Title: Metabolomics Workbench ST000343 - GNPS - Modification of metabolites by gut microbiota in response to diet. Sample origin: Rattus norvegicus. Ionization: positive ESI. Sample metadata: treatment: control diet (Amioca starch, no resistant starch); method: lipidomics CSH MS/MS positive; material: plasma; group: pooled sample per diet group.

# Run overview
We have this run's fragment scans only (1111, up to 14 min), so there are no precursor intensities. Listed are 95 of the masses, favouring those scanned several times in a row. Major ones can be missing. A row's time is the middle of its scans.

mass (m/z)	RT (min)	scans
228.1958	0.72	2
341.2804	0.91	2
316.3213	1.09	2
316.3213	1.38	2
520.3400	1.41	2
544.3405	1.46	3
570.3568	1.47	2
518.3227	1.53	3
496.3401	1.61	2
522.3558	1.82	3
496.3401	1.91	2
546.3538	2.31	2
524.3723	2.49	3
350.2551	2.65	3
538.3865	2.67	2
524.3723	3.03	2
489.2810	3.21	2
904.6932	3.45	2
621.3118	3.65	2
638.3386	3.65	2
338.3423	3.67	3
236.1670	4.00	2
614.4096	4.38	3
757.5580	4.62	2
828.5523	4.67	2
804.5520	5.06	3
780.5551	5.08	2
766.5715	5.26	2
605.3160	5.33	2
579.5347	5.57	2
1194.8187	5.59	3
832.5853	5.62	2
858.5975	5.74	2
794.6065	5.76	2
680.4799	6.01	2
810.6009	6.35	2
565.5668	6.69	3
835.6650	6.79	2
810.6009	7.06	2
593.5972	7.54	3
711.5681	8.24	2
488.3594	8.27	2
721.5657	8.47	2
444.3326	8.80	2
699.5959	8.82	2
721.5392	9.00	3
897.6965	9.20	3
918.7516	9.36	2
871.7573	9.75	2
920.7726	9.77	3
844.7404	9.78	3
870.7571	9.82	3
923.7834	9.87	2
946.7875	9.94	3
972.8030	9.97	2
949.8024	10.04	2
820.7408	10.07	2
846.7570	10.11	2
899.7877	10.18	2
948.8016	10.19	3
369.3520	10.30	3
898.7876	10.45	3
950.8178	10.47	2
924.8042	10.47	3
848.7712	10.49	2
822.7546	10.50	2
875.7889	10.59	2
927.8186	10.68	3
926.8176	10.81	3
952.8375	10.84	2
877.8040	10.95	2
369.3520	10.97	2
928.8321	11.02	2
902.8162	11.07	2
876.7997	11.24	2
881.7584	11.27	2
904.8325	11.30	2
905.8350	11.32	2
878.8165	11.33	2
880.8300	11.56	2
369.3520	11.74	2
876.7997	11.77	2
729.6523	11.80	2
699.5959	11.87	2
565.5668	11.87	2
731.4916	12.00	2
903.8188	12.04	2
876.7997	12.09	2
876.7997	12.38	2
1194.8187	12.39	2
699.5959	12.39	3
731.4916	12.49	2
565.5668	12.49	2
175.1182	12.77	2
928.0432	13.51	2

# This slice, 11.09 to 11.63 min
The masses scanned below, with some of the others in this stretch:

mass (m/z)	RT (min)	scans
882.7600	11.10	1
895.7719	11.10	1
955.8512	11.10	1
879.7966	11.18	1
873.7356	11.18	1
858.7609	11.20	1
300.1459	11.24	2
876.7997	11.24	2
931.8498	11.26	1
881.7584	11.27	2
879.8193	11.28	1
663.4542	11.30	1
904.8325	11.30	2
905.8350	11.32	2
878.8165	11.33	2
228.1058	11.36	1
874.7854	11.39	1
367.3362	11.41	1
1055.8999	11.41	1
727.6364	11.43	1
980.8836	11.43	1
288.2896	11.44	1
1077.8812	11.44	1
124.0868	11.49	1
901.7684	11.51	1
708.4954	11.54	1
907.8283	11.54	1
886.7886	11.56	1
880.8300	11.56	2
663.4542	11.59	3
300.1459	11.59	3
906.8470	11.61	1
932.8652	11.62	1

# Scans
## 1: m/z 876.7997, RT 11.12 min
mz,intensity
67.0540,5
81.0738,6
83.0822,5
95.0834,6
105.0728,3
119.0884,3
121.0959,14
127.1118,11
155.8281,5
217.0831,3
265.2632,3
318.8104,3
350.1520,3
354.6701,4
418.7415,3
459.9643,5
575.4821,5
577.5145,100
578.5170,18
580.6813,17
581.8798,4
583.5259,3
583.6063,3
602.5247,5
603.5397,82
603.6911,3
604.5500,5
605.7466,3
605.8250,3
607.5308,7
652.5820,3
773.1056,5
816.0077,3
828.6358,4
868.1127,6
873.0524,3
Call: Tentative composition C55H106NO6+.

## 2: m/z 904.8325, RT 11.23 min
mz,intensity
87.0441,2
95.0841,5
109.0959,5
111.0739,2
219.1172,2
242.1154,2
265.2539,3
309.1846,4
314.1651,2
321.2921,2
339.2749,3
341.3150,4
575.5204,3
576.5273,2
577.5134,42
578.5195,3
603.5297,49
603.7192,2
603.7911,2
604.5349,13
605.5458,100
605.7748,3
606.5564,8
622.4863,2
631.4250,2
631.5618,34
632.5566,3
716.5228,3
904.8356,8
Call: Level 3: TG 54:2 | C57H106O6 | [M+NH4]+. Sum composition; the individual chains are not resolved.
Assigned peaks: 631.5618 C41H75O4+; 904.8356 C57H110NO6+ precursor

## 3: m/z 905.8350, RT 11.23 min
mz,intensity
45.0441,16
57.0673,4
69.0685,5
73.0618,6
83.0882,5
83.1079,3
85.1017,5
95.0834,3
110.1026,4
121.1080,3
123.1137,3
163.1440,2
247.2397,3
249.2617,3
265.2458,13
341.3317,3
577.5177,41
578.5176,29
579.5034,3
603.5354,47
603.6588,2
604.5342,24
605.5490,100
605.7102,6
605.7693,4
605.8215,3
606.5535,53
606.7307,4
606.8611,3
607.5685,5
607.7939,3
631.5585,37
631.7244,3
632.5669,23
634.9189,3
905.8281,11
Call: Ion formula C57H110NO6+; adduct and structure open. What was isolated is the M+1 isotope of that ion.

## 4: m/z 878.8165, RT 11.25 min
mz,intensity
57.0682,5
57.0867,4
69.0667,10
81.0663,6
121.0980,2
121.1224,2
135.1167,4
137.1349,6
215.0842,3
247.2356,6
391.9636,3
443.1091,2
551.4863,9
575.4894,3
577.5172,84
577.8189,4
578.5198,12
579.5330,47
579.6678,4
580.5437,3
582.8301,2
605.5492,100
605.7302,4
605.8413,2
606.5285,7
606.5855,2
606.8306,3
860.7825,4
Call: triacylglycerol; TG 52:1; C55H104O6; [M+NH4]+.
Assigned peaks: 135.1167 C10H15+; 577.5172 C37H69O4+; 579.5330 C37H71O4+; 605.5492 C39H73O4+

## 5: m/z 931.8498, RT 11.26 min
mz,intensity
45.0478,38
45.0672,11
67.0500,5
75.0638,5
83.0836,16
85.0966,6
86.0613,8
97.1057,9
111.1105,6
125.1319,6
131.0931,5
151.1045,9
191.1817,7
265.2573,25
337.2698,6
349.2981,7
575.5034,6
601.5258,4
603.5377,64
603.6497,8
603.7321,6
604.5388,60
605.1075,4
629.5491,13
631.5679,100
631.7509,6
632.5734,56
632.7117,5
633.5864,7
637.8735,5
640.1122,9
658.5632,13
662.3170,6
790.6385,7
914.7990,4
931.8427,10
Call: Tentative composition C63H111O4+.

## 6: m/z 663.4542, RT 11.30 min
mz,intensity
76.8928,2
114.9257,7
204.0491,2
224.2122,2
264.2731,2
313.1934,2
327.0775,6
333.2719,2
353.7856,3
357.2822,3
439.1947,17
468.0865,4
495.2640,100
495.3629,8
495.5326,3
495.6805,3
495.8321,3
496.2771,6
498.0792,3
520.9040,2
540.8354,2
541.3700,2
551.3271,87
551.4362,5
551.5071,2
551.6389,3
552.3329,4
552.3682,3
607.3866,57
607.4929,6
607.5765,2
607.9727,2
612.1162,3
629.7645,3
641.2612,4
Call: [M+H]+ of C42H63O4P: Tris(2,4-di-tert-butylphenyl)phosphate, CC(C)(C)c1ccc(OP(=O)(Oc2ccc(C(C)(C)C)cc2C(C)(C)C)Oc2ccc(C(C)(C)C)cc2C(C)(C)C)c(C(C)(C)C)c1. Likely class: Organic phosphoric acids and derivatives.
Assigned peaks: 327.0775 C18H16O4P+; 495.2640 C30H40O4P+; 551.3271 C34H48O4P+
Structure candidates for C42H63O4P [M+H]+, most likely first: 0.90 Tris(2,4-di-tert-butylphenyl)phosphate, CC(C)(C)c1ccc(OP(=O)(Oc2ccc(C(C)(C)C)cc2C(C)(C)C)Oc2ccc(C(C)(C)C)cc2C(C)(C)C)c(C(C)(C)C)c1; 0.10 not listed

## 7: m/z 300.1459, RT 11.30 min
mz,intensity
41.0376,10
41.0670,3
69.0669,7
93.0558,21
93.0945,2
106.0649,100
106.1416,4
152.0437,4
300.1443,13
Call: Fragments with one fitting formula: 106.0649 C7H8N+.

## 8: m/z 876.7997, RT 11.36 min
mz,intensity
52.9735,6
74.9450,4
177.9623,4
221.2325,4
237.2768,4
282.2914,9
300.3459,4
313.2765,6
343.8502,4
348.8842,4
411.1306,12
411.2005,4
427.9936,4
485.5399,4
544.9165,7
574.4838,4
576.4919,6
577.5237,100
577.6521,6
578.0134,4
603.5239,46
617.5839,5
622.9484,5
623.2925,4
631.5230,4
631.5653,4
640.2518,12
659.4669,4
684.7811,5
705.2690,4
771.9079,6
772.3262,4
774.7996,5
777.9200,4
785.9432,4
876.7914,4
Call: Tentative composition C55H106NO6+.

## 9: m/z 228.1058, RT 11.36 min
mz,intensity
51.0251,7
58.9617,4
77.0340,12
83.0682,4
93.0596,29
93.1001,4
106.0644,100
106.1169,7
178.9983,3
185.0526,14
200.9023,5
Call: Tentative composition C11H18NO2S+.
Assigned peaks: 106.0644 C7H8N+

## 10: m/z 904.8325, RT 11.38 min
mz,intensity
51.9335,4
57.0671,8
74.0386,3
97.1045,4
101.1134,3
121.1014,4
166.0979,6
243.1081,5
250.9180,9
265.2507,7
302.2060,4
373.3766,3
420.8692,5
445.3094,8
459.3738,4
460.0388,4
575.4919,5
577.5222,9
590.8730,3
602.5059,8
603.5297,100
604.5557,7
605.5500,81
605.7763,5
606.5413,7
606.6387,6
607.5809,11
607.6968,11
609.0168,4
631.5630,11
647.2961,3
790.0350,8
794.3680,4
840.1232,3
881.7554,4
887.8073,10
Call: triacylglycerol; TG 54:2; C57H106O6; [M+NH4]+. Sum composition; the individual chains are not resolved.
Assigned peaks: 121.1014 C9H13+; 265.2507 C18H33O+; 605.5500 C39H73O4+; 606.5413 C38H72NO4+; 631.5630 C41H75O4+

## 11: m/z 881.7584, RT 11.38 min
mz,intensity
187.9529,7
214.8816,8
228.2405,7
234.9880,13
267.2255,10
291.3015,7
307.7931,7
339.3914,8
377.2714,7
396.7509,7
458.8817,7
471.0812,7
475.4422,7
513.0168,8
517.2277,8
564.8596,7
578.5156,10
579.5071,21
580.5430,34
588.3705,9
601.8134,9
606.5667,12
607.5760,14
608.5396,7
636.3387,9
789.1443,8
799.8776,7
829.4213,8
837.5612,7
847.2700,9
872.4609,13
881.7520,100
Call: Tentative composition C55H102NaO6+. This ion alone may not settle the call.

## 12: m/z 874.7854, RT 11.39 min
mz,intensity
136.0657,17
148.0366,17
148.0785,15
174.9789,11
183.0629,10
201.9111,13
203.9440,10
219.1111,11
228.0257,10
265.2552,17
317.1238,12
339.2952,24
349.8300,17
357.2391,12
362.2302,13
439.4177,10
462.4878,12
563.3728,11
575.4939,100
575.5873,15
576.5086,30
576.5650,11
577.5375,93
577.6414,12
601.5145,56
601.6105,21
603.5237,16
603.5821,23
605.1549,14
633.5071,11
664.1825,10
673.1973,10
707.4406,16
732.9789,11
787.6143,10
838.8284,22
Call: Tentative composition C55H104NO6+.

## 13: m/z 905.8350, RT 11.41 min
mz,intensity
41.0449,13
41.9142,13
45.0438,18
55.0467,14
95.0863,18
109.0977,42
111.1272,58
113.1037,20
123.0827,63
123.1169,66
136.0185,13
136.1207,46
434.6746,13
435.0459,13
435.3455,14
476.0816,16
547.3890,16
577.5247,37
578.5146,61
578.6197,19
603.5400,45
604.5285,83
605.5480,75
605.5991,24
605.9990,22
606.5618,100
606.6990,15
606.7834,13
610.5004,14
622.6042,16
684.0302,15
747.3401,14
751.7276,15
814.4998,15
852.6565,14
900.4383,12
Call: Ion formula C57H110NO6+; adduct and structure open. What was isolated is the M+1 isotope of that ion.

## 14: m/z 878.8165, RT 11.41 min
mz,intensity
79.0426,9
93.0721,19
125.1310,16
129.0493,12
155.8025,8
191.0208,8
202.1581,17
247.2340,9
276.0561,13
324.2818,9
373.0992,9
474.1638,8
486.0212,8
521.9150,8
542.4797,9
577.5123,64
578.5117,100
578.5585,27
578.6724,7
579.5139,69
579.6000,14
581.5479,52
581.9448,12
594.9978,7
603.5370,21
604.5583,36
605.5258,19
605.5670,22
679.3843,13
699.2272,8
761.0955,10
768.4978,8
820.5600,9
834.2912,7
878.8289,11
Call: Ion formula C55H108NO6+; adduct and structure open.

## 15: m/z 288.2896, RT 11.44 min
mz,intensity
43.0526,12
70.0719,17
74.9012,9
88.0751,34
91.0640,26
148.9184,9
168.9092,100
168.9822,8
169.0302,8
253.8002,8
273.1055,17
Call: Tentative composition C17H38NO2+. Much of the strong signal is not assigned to this ion.

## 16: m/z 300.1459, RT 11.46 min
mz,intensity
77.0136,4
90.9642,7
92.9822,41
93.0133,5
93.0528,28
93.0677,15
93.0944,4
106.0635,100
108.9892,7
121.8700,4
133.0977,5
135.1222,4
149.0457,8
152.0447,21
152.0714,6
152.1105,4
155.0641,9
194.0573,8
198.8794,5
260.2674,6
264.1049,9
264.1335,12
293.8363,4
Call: Fragments with one fitting formula: 152.0447 C6H6N3O2+, 149.0457 C6H5N4O+.

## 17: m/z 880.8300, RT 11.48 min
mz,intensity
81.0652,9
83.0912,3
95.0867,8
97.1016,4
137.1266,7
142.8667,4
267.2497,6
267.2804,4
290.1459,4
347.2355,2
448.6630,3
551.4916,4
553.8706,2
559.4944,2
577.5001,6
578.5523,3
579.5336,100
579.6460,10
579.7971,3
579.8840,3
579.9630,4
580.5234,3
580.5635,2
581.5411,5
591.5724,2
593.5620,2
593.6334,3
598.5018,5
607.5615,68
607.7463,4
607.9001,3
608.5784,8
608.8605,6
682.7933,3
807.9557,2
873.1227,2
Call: Level 3: TG 52:0 | C55H106O6 | [M+NH4]+.
Assigned peaks: 579.5336 C37H71O4+; 598.5018 C35H68NO6+

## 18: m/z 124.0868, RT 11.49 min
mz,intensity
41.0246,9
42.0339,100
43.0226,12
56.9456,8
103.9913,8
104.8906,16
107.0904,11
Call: Tentatively 3,3'-Iminobispropanenitrile, N#CCCNCCC#N (C6H9N3, [M+H]+).
Assigned peaks: 42.0339 C2H4N+ (loss of C4H6N2)
Structure candidates for C6H9N3 [M+H]+, most likely first: 0.61 3,3'-Iminobispropanenitrile, N#CCCNCCC#N; 0.39 not listed

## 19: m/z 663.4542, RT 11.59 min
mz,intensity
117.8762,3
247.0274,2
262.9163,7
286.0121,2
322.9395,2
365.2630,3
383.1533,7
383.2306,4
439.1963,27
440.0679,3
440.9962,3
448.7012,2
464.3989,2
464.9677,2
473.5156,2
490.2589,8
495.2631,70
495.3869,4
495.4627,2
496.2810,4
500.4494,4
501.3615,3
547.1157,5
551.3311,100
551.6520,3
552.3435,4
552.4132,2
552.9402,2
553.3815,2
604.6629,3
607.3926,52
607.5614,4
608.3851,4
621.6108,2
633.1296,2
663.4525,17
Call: Ion formula C42H64O4P+; adduct and structure open. This scan alone may not settle the call.

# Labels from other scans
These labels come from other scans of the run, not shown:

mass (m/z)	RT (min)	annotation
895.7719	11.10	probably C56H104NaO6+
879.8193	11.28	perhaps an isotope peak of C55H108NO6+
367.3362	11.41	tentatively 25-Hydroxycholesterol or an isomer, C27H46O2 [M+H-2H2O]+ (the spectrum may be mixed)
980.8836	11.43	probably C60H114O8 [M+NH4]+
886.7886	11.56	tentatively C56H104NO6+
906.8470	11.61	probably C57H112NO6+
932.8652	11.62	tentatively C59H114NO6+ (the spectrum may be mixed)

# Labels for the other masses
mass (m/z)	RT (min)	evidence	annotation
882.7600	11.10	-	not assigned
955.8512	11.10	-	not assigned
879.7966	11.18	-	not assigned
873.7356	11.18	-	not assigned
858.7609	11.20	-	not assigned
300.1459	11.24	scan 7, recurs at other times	not assigned (perhaps background, or a peak's tail)
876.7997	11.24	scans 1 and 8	tentatively C55H106NO6+
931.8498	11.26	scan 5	tentatively C63H111O4+
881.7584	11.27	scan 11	tentatively C55H102NaO6+
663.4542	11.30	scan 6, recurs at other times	Tris(2,4-di-tert-butylphenyl)phosphate, C42H63O4P [M+H]+, usually a lab contaminant (perhaps background, or a peak's tail)
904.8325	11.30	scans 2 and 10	TG 54:2, C57H106O6 [M+NH4]+
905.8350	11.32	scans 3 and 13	perhaps an isotope peak of C57H110NO6+
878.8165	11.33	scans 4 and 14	TG 52:1, C55H104O6 [M+NH4]+
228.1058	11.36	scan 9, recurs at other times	tentatively C11H18NO2S+ (perhaps background, or a peak's tail)
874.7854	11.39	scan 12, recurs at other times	tentatively C55H104NO6+ (perhaps background, or a peak's tail)
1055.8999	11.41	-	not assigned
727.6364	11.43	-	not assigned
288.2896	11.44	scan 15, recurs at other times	tentatively C17H38NO2+ (the spectrum may be mixed) (perhaps background, or a peak's tail)
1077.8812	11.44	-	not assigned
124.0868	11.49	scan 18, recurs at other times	tentatively 3,3'-Iminobispropanenitrile, C6H9N3 [M+H]+ (perhaps background, or a peak's tail)
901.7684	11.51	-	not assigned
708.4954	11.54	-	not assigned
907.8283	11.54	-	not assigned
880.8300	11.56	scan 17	TG 52:0, C55H106O6 [M+NH4]+
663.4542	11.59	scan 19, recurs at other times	probably C42H64O4P+ (perhaps background, or a peak's tail)
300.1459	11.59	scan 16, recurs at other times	not assigned (perhaps background, or a peak's tail)